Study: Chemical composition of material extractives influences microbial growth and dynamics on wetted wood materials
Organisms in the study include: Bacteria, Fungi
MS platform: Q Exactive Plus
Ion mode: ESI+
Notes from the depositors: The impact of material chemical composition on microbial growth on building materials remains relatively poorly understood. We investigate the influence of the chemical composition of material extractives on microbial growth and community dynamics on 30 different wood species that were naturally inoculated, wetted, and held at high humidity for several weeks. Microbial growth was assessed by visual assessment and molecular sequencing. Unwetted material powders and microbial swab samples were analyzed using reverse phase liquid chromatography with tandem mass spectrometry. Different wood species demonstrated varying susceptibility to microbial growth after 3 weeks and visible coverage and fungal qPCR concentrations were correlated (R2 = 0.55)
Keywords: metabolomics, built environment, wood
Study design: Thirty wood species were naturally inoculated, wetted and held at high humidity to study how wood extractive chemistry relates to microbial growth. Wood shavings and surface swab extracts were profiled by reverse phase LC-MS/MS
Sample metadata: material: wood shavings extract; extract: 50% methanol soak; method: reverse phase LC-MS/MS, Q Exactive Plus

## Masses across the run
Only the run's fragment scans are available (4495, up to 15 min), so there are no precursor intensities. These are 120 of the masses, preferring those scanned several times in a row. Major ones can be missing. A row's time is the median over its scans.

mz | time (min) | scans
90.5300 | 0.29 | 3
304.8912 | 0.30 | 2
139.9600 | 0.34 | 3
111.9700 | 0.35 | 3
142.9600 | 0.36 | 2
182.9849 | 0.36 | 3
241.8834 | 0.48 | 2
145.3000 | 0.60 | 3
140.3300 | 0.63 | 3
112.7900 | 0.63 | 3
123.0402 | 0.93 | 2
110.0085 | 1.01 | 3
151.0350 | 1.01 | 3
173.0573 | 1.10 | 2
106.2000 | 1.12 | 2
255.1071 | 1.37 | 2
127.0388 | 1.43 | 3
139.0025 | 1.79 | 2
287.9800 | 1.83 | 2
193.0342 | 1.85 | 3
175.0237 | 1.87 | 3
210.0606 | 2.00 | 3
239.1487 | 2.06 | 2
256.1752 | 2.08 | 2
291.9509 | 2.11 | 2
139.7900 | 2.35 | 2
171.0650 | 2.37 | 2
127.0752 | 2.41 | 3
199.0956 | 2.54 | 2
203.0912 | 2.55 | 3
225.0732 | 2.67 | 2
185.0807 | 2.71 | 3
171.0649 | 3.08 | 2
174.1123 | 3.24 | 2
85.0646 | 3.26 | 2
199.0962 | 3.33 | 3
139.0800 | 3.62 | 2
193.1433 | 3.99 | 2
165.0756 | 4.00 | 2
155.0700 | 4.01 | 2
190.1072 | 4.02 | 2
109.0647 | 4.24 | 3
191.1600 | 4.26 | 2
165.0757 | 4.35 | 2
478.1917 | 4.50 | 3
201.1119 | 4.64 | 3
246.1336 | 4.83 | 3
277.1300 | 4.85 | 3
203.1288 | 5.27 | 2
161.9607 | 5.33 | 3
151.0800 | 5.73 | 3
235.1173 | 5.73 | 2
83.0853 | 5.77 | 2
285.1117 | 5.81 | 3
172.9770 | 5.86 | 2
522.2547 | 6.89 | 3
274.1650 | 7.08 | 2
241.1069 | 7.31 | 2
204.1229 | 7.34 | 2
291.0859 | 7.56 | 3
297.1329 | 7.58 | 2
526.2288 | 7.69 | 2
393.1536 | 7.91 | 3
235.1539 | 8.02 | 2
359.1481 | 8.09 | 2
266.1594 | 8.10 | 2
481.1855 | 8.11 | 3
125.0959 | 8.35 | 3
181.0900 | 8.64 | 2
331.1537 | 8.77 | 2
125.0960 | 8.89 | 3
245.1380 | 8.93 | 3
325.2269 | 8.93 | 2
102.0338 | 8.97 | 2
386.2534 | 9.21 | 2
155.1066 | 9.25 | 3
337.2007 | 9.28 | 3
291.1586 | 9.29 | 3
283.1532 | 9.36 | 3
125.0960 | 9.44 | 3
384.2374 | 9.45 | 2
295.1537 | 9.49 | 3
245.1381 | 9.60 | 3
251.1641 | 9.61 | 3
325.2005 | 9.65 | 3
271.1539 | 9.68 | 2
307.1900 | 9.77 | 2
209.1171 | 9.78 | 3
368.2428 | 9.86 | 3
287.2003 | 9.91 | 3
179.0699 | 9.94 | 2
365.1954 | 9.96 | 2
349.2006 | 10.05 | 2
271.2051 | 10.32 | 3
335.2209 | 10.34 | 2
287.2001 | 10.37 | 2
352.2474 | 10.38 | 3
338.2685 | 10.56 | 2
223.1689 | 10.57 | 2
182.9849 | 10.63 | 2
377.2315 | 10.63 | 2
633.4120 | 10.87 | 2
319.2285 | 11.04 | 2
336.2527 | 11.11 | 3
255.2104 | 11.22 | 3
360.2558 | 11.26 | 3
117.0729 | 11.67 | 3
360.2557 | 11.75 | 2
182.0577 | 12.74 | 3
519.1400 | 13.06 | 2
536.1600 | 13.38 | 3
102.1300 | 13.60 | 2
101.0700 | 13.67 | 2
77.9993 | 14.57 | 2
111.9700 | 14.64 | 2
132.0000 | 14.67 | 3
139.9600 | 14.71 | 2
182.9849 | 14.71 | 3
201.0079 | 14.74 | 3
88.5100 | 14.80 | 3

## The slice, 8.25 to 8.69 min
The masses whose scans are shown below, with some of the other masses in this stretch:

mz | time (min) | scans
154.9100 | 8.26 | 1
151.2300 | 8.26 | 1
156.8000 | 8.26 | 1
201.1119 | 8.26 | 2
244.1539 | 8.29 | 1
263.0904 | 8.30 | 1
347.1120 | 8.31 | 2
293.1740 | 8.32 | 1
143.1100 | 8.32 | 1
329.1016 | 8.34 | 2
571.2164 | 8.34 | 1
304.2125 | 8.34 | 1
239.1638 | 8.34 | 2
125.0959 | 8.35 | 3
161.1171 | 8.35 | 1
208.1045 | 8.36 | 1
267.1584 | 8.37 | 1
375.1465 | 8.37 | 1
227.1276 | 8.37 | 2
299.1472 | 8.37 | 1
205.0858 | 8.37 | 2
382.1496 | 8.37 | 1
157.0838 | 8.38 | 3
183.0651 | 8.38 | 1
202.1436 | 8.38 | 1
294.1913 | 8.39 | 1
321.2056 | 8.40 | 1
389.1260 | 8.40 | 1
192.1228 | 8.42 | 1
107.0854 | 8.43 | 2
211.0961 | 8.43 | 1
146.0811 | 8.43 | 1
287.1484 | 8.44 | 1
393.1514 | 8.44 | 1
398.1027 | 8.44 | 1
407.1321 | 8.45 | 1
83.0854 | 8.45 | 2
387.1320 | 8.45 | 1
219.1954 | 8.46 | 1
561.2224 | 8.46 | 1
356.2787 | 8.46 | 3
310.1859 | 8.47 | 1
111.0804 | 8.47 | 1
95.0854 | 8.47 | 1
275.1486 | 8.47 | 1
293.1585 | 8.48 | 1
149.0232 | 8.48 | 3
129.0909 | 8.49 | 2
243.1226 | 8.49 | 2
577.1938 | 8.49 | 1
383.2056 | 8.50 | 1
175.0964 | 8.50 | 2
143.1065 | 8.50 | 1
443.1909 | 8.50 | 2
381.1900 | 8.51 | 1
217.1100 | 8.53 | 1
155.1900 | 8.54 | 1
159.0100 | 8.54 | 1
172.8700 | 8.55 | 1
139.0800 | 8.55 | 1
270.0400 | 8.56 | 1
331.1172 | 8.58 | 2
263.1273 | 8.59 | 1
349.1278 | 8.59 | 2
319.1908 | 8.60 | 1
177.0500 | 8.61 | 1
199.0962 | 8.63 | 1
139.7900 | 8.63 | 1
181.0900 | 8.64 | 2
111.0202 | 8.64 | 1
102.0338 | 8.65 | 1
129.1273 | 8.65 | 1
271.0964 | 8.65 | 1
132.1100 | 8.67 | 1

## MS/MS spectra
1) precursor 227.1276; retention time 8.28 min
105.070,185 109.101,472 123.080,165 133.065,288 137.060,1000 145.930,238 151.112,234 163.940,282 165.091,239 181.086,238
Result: C12H19O4+; most likely C12H18O4 as [M+H]+. No structure assigned. (p = 0.96).
Annotated peaks:
  105.070: C8H9+
  109.101: C8H13+
  123.080: C8H11O+
  133.065: C9H9O+
  137.060: C8H9O2+ (loss of C4H10O2)
  151.112: C10H15O+ (loss of C2H4O3)
  165.091: C10H13O2+ (loss of C2H6O2)
  181.086: C10H13O3+ (loss of C2H6O)

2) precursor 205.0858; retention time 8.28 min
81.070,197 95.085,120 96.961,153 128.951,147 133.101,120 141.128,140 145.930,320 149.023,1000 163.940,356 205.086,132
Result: Ion formula C12H13O3+; adduct and structure open. (p = 0.97).
Possible structures (probability):
  Monobutyl phthalate, CCCCOC(=O)c1ccccc1C(=O)O as [M+H-H2O]+, p=0.10
  7-phenyl-3,8,9-trioxatricyclo[4.2.1.02,4]nonane, c1ccc(C2OC3OC2CC2OC23)cc1 as [M+H]+, p=0.06
  something else, p=0.84
Annotated peaks:
  81.070: C6H9+
  133.101: C10H13+ (loss of C2O3)
  149.023: C8H5O3+ (loss of C4H8)
  205.086: C12H13O3+ precursor

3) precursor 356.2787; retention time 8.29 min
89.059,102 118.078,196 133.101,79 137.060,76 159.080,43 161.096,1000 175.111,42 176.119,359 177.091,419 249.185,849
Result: [M+NH4]+ of C20H34O4; best candidate, uncertain: 1,4-bis(2-tert-butylperoxypropan-2-yl)benzene, CC(C)(C)OOC(C)(C)c1ccc(C(C)(C)OOC(C)(C)C)cc1. (p = 0.56).
Possible structures for C20H34O4 [M+NH4]+ (probability):
  1,4-bis(2-tert-butylperoxypropan-2-yl)benzene, CC(C)(C)OOC(C)(C)c1ccc(C(C)(C)OOC(C)(C)C)cc1, p=0.56
  something else, p=0.44
Annotated peaks:
  118.078: C9H10+•
  133.101: C10H13+
  137.060: C8H9O2+
  159.080: C11H11O+
  161.096: C11H13O+
  175.111: C12H15O+
  176.119: C12H16O+•
  177.091: C11H13O2+

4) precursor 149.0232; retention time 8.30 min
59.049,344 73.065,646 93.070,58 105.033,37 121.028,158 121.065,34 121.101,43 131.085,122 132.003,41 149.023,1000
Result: Tentative composition C8H5O3+. This scan alone may not settle the call.

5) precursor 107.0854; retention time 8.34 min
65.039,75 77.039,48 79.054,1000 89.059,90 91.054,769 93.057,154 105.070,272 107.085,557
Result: Ion formula C8H11+; adduct and structure open. May be an in-source fragment. (p = 1.00).
Annotated peaks:
  65.039: C5H5+ (loss of C3H6)
  77.039: C6H5+ (loss of C2H6)
  79.054: C6H7+ (loss of C2H4)
  91.054: C7H7+ (loss of CH4)
  107.085: C8H11+ precursor

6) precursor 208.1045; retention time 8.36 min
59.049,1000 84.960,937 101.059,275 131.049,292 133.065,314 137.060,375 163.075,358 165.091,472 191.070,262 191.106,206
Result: Small ions: 101.059 C5H9O2+, 59.049 C3H7O+.

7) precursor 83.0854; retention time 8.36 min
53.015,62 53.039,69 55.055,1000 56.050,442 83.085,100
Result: Ion formula C6H11+; adduct and structure open. (p = 0.99).
Annotated peaks:
  53.039: C4H5+ (loss of C2H6)
  55.055: C4H7+ (loss of C2H4)
  83.085: C6H11+ precursor

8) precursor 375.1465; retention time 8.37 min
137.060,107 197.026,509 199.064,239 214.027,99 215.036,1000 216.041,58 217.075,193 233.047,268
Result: Tentative formulas, best first: C19H24N2O4P+, score 0.43.

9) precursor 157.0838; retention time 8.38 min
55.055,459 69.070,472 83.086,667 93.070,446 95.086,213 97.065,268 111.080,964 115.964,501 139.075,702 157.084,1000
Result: Tentative composition C6H14NaO3+. This spectrum alone may not be enough to confirm it.

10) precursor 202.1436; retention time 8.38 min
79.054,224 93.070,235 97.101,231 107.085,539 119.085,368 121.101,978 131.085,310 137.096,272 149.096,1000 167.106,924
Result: C10H20NO3+; most likely C10H16O3 as [M+NH4]+. No structure assigned. (p = 0.91).
Annotated peaks:
  79.054: C6H7+
  93.070: C7H9+
  97.101: C7H13+
  107.085: C8H11+
  119.085: C9H11+
  121.101: C9H13+
  131.085: C10H11+
  137.096: C9H13O+
  149.096: C10H13O+ (loss of 2 H2O + NH3)
  167.106: C10H15O2+ (loss of H2O + NH3)

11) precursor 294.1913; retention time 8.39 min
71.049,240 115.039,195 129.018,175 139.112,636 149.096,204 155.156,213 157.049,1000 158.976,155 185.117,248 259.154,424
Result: Mass differences fit H2O + NH3 to 259.154. Small ions: 71.049 C4H7O+.

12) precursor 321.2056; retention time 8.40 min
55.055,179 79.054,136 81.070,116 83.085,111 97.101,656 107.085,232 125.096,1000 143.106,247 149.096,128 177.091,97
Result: C19H29O4+; most likely C19H28O4 as [M+H]+. No structure assigned. (p = 0.72).
Annotated peaks:
  55.055: C4H7+
  79.054: C6H7+
  81.070: C6H9+
  83.085: C6H11+
  97.101: C7H13+
  107.085: C8H11+
  125.096: C8H13O+
  143.106: C8H15O2+
  149.096: C10H13O+
  177.091: C11H13O2+

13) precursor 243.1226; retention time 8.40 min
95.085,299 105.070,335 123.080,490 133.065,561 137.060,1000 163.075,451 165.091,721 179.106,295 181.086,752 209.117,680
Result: Tentative composition C12H19O5+. (p = 0.84).
Annotated peaks:
  95.085: C7H11+
  105.070: C8H9+
  123.080: C8H11O+
  133.065: C9H9O+
  137.060: C8H9O2+
  163.075: C10H11O2+
  165.091: C10H13O2+ (loss of C2H6O3)
  179.106: C11H15O2+ (loss of CH2O2 + H2O)
  181.086: C10H13O3+ (loss of C2H6O2)

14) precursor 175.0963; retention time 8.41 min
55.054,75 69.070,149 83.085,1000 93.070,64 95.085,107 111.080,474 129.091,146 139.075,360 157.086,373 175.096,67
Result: [M+H]+ of Suberic acid (C8H14O4); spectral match. O=C(O)CCCCCCC(=O)O.
Annotated peaks:
  55.054: C4H7+
  69.070: C5H9+
  83.085: C6H11+ (loss of C2H4O4)
  93.070: C7H9+
  95.085: C7H11+ (loss of CH4O4)
  111.080: C7H11O+ (loss of CH2O2 + H2O)
  129.091: C7H13O2+ (loss of CH2O2)
  139.075: C8H11O2+ (loss of 2 H2O)
  157.086: C8H13O3+ (loss of H2O)
  175.096: C8H15O4+ precursor

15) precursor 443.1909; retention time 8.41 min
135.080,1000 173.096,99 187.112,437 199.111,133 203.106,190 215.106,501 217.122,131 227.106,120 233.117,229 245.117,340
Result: C21H31O10+; most likely C21H30O10 as [M+H]+. No structure assigned. (p = 0.99). Class: Prenol lipids.
Possible structures for C21H30O10 [M+H]+ (probability):
  CC(C=CC1(O)C(C)=CC(=O)CC1(C)COC1OC(CO)C(O)C(O)C1O)=CC(=O)O, p=0.08
  CC(C=CC1(O)C(COC2OC(CO)C(O)C(O)C2O)=CC(=O)CC1(C)C)=CC(=O)O, p=0.05
  something else, p=0.87
Annotated peaks:
  135.080: C9H11O+
  173.096: C12H13O+
  187.112: C13H15O+
  199.111: C14H15O+
  203.106: C13H15O2+
  215.106: C14H15O2+
  217.122: C14H17O2+
  227.106: C15H15O2+
  233.117: C14H17O3+
  245.117: C15H17O3+

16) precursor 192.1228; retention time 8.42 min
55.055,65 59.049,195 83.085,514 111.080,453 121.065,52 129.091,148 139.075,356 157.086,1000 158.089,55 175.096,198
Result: Appears at about the same time as scan 14, and together they fit one molecule, C8H14O4, as [M+H]+ there and [M+NH4]+ here. That would make the ion C8H18NO4+.
Annotated peaks:
  55.055: C4H7+
  59.049: C3H7O+
  83.085: C6H11+
  111.080: C7H11O+
  121.065: C8H9O+
  129.091: C7H13O2+ (loss of CH5NO2)
  139.075: C8H11O2+ (loss of 2 H2O + NH3)
  157.086: C8H13O3+ (loss of H2O + NH3)
  175.096: C8H15O4+ (loss of NH3)

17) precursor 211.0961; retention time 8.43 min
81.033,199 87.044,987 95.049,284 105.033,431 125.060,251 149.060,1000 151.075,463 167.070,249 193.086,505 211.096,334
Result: Ion formula C11H15O4+; adduct and structure open. (p = 1.00).
Annotated peaks:
  81.033: C5H5O+
  87.044: C4H7O2+
  95.049: C6H7O+
  105.033: C7H5O+
  125.060: C7H9O2+ (loss of C4H6O2)
  149.060: C9H9O2+ (loss of C2H6O2)
  151.075: C9H11O2+ (loss of C2H4O2)
  167.070: C9H11O3+ (loss of C2H4O)
  193.086: C11H13O3+ (loss of H2O)
  211.096: C11H15O4+ precursor

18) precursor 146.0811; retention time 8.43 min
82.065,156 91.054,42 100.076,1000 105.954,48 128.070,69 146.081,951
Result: C6H12NO3+; most likely C6H11NO3 as [M+H]+. No structure assigned. (p = 0.96). Class: Carboxylic acids and derivatives.
Possible structures for C6H11NO3 [M+H]+ (probability):
  CN1CC(O)CC1C(=O)O, p=0.05
  O=C(O)C1CCC(O)CN1, p=0.05
  O=C(O)C1CC(O)CCN1, p=0.03
  something else, p=0.87
Annotated peaks:
  82.065: C5H8N+ (loss of CH2O2 + H2O)
  100.076: C5H10NO+ (loss of CH2O2)
  128.070: C6H10NO2+ (loss of H2O)
  146.081: C6H12NO3+ precursor

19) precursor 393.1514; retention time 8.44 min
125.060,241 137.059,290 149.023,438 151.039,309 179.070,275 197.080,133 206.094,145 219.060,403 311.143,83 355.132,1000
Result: Small ions: 125.060 C7H9O2+.

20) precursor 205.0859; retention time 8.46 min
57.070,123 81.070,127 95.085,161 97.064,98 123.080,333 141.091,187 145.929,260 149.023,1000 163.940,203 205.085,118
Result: Tentative composition C12H13O3+. (p = 0.87).
Possible structures for C12H14O4 [M+H-H2O]+ (probability):
  Monobutyl phthalate, CCCCOC(=O)c1ccccc1C(=O)O, p=0.10
  Diethyl phthalate, CCOC(=O)c1ccccc1C(=O)OCC, p=0.05
  something else, p=0.85
Annotated peaks:
  57.070: C4H9+
  81.070: C6H9+
  97.064: C6H9O+
  123.080: C8H11O+ (loss of C4H2O2)
  149.023: C8H5O3+ (loss of C4H8)
  205.085: C12H13O3+ precursor

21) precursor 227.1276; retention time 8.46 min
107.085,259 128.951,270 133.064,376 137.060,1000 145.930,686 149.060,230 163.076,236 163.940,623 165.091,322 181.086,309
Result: C12H19O4+; most likely C12H18O4 as [M+H]+. No structure assigned. (p = 0.93).
Annotated peaks:
  107.085: C8H11+
  133.064: C9H9O+
  137.060: C8H9O2+ (loss of C4H10O2)
  149.060: C9H9O2+
  163.076: C10H11O2+
  165.091: C10H13O2+ (loss of C2H6O2)
  181.086: C10H13O3+ (loss of C2H6O)

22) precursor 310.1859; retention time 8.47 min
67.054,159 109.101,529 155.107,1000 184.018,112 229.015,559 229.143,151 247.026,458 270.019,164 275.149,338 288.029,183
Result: Tentative composition C13H28NO7+. (p = 0.54).
Annotated peaks:
  67.054: C5H7+
  109.101: C8H13+
  155.107: C9H15O2+
  229.143: C12H21O4+
  275.149: C13H23O6+ (loss of H2O + NH3)

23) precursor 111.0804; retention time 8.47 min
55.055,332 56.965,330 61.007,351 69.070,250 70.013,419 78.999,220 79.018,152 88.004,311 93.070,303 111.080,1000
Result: C7H11O+; most likely C7H10O as [M+H]+. No structure assigned.

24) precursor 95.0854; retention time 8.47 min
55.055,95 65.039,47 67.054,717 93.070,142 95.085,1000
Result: Ion formula C7H11+; adduct and structure open. May be an in-source fragment. (p = 1.00).
Annotated peaks:
  55.055: C4H7+ (loss of C3H4)
  65.039: C5H5+ (loss of C2H6)
  67.054: C5H7+ (loss of C2H4)
  95.085: C7H11+ precursor

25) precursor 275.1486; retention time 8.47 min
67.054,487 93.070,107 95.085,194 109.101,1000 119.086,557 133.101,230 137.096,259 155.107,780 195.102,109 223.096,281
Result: C13H23O6+; most likely C13H22O6 as [M+H]+. No structure assigned. (p = 0.95).
Annotated peaks:
  67.054: C5H7+
  93.070: C7H9+
  95.085: C7H11+
  109.101: C8H13+
  119.086: C9H11+
  133.101: C10H13+
  137.096: C9H13O+
  155.107: C9H15O2+
  195.102: C11H15O3+
  223.096: C12H15O4+

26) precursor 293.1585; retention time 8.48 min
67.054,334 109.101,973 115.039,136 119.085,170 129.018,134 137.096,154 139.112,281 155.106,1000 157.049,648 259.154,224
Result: Tentative composition C13H25O7+. (p = 0.69).
Possible structures for C13H24O7 [M+H]+ (probability):
  CC1C(O)CC(C(=O)O)(C(C)C)OC1C(O)C(O)CO, p=0.08
  CC1C(O)CC(OC=O)(C(C)C)OC1C(O)C(O)CO, p=0.03
  something else, p=0.89
Annotated peaks:
  67.054: C5H7+
  109.101: C8H13+
  115.039: C5H7O3+
  119.085: C9H11+
  129.018: C5H5O4+
  137.096: C9H13O+
  139.112: C9H15O+
  155.106: C9H15O2+
  157.049: C7H9O4+

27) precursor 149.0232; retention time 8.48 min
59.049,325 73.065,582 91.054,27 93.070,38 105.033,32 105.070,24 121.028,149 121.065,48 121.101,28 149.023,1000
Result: Tentative composition C8H5O3+. This scan alone may not settle the call.

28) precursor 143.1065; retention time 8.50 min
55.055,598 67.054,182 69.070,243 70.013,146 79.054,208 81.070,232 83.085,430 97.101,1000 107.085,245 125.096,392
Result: Ion formula C8H15O2+; adduct and structure open. (p = 1.00).
Annotated peaks:
  55.055: C4H7+ (loss of C4H8O2)
  67.054: C5H7+ (loss of C3H8O2)
  69.070: C5H9+ (loss of C3H6O2)
  79.054: C6H7+
  81.070: C6H9+ (loss of C2H6O2)
  83.085: C6H11+ (loss of C2H4O2)
  97.101: C7H13+ (loss of CH2O2)
  107.085: C8H11+ (loss of 2 H2O)
  125.096: C8H13O+ (loss of H2O)

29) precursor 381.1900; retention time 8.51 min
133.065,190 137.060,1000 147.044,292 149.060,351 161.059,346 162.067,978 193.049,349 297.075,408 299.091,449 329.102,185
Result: Tentative composition C20H29O7+. (p = 0.81).
Annotated peaks:
  133.065: C9H9O+
  137.060: C8H9O2+
  147.044: C9H7O2+
  149.060: C9H9O2+
  161.059: C10H9O2+
  162.067: C10H10O2+•
  193.049: C10H9O4+

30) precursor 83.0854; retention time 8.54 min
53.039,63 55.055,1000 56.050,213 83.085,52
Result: Ion formula C6H11+; adduct and structure open. (p = 0.99).
Annotated peaks:
  53.039: C4H5+ (loss of C2H6)
  55.055: C4H7+ (loss of C2H4)
  83.085: C6H11+ precursor

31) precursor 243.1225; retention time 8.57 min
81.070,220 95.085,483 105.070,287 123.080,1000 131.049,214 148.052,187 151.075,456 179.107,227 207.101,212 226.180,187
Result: Ion formula C12H19O5+; adduct and structure open. (p = 1.00).
Annotated peaks:
  81.070: C6H9+
  95.085: C7H11+
  105.070: C8H9+
  123.080: C8H11O+
  131.049: C9H7O+
  148.052: C9H8O2+•
  151.075: C9H11O2+ (loss of C3H8O3)
  179.107: C11H15O2+ (loss of CH2O2 + H2O)
  207.101: C12H15O3+ (loss of 2 H2O)

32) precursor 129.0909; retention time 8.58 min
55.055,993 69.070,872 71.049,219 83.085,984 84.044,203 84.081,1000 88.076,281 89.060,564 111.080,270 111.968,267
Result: Mass differences fit H2O to 111.080, CH2O2 to 83.085, C2H4O2 to 69.070. Small ions: 111.080 C7H11O+, 89.060 C4H9O2+, 88.076 C4H10NO+, 84.081 C5H10N+, 84.044 C4H6NO+, 83.085 C6H11+, 71.049 C4H7O+, 69.070 C5H9+, 55.055 C4H7+. Possible markers: 89.060 (polyethylene glycol unit), 84.081 (lysine or pipecolate immonium), 84.044 (glutamate or glutamine fragment).

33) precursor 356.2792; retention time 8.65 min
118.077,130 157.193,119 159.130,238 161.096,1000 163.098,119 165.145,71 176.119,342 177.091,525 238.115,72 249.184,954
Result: Tentative composition C20H38NO4+. (p = 0.58).
Possible structures for C20H34O4 [M+NH4]+ (probability):
  1,4-bis(2-tert-butylperoxypropan-2-yl)benzene, CC(C)(C)OOC(C)(C)c1ccc(C(C)(C)OOC(C)(C)C)cc1, p=0.26
  something else, p=0.74
Annotated peaks:
  118.077: C9H10+•
  161.096: C11H13O+
  176.119: C12H16O+•
  177.091: C11H13O2+

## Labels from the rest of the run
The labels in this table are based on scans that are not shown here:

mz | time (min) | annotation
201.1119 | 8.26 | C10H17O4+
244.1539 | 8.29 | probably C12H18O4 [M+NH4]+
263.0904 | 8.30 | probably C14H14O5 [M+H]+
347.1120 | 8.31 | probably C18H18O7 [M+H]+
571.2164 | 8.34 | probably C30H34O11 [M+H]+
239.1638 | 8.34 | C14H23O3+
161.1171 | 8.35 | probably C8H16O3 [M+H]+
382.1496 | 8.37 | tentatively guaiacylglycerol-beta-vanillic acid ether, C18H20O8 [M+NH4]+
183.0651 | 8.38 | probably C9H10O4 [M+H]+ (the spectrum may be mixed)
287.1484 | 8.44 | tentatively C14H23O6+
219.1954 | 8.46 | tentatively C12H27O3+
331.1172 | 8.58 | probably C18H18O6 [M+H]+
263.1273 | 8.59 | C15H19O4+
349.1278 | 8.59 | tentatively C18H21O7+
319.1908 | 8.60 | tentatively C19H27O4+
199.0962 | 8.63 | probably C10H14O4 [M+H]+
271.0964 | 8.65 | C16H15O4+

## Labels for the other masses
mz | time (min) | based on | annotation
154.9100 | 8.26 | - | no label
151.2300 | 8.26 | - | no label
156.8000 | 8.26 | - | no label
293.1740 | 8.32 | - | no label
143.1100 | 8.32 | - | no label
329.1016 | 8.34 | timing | probably [M+H-2H2O]+ of the molecule that gives 382.1496 (tentatively guaiacylglycerol-beta-vanillic acid ether)
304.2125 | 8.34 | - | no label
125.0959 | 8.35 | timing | probably [M+H-2H2O]+ of the molecule that gives 161.1171 (C8H16O3)
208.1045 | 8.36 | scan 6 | no label
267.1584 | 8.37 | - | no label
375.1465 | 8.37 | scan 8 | no label
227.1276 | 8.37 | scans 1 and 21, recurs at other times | probably C12H18O4 [M+H]+ (perhaps background, or a peak's tail)
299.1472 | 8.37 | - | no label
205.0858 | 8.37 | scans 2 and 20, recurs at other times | C12H13O3+ (perhaps background, or a peak's tail)
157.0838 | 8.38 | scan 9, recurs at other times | tentatively C6H14NaO3+ (perhaps background, or a peak's tail)
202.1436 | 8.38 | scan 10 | probably C10H16O3 [M+NH4]+
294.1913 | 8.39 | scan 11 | no label
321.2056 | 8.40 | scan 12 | probably C19H28O4 [M+H]+
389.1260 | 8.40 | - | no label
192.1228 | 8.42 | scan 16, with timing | probably [M+NH4]+ of the molecule that gives 175.0964 (putatively Suberic acid)
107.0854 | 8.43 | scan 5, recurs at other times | C8H11+ (perhaps background, or a peak's tail)
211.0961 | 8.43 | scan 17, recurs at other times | C11H15O4+ (perhaps background, or a peak's tail)
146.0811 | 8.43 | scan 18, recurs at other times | probably C6H11NO3 [M+H]+ (perhaps background, or a peak's tail)
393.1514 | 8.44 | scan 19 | no label
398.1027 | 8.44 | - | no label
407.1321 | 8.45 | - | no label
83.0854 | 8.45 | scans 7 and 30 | C6H11+
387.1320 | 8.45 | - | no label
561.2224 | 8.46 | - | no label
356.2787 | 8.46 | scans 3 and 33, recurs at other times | tentatively 1,4-bis(2-tert-butylperoxypropan-2-yl)benzene, C20H34O4 [M+NH4]+, usually a lab contaminant (perhaps background, or a peak's tail)
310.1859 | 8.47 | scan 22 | tentatively C13H28NO7+
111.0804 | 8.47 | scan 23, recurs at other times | probably C7H10O [M+H]+ (perhaps background, or a peak's tail)
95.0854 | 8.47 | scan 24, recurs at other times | C7H11+ (perhaps background, or a peak's tail)
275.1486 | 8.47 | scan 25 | probably C13H22O6 [M+H]+
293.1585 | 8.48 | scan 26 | tentatively C13H25O7+
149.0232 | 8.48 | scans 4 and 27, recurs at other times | tentatively C8H5O3+ (perhaps background, or a peak's tail)
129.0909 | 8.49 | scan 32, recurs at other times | no label (perhaps background, or a peak's tail)
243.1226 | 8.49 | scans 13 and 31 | tentatively C12H19O5+
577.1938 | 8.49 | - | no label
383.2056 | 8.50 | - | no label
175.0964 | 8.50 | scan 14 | putatively Suberic acid, C8H14O4 [M+H]+
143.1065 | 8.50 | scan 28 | C8H15O2+
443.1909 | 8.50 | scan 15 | probably C21H30O10 [M+H]+
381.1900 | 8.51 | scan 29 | tentatively C20H29O7+
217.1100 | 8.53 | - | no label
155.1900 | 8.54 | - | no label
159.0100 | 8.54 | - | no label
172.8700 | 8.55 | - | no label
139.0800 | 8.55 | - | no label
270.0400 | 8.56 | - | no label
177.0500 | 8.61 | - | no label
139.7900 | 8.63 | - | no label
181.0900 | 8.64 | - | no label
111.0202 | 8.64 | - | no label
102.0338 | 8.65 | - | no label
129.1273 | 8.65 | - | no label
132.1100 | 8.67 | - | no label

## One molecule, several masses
- At 8.35 min, 2 masses probably come from one molecule, C8H16O3: 161.1171 [M+H]+ and 125.0959 [M+H-2H2O]+.
- At 8.37 min, 2 masses probably come from one molecule, tentatively guaiacylglycerol-beta-vanillic acid ether (C18H20O8): 382.1496 [M+NH4]+ and 329.1016 [M+H-2H2O]+.
- At 8.50 min, 2 masses probably come from one molecule, putatively Suberic acid (C8H14O4): 175.0964 [M+H]+ and 192.1228 [M+NH4]+.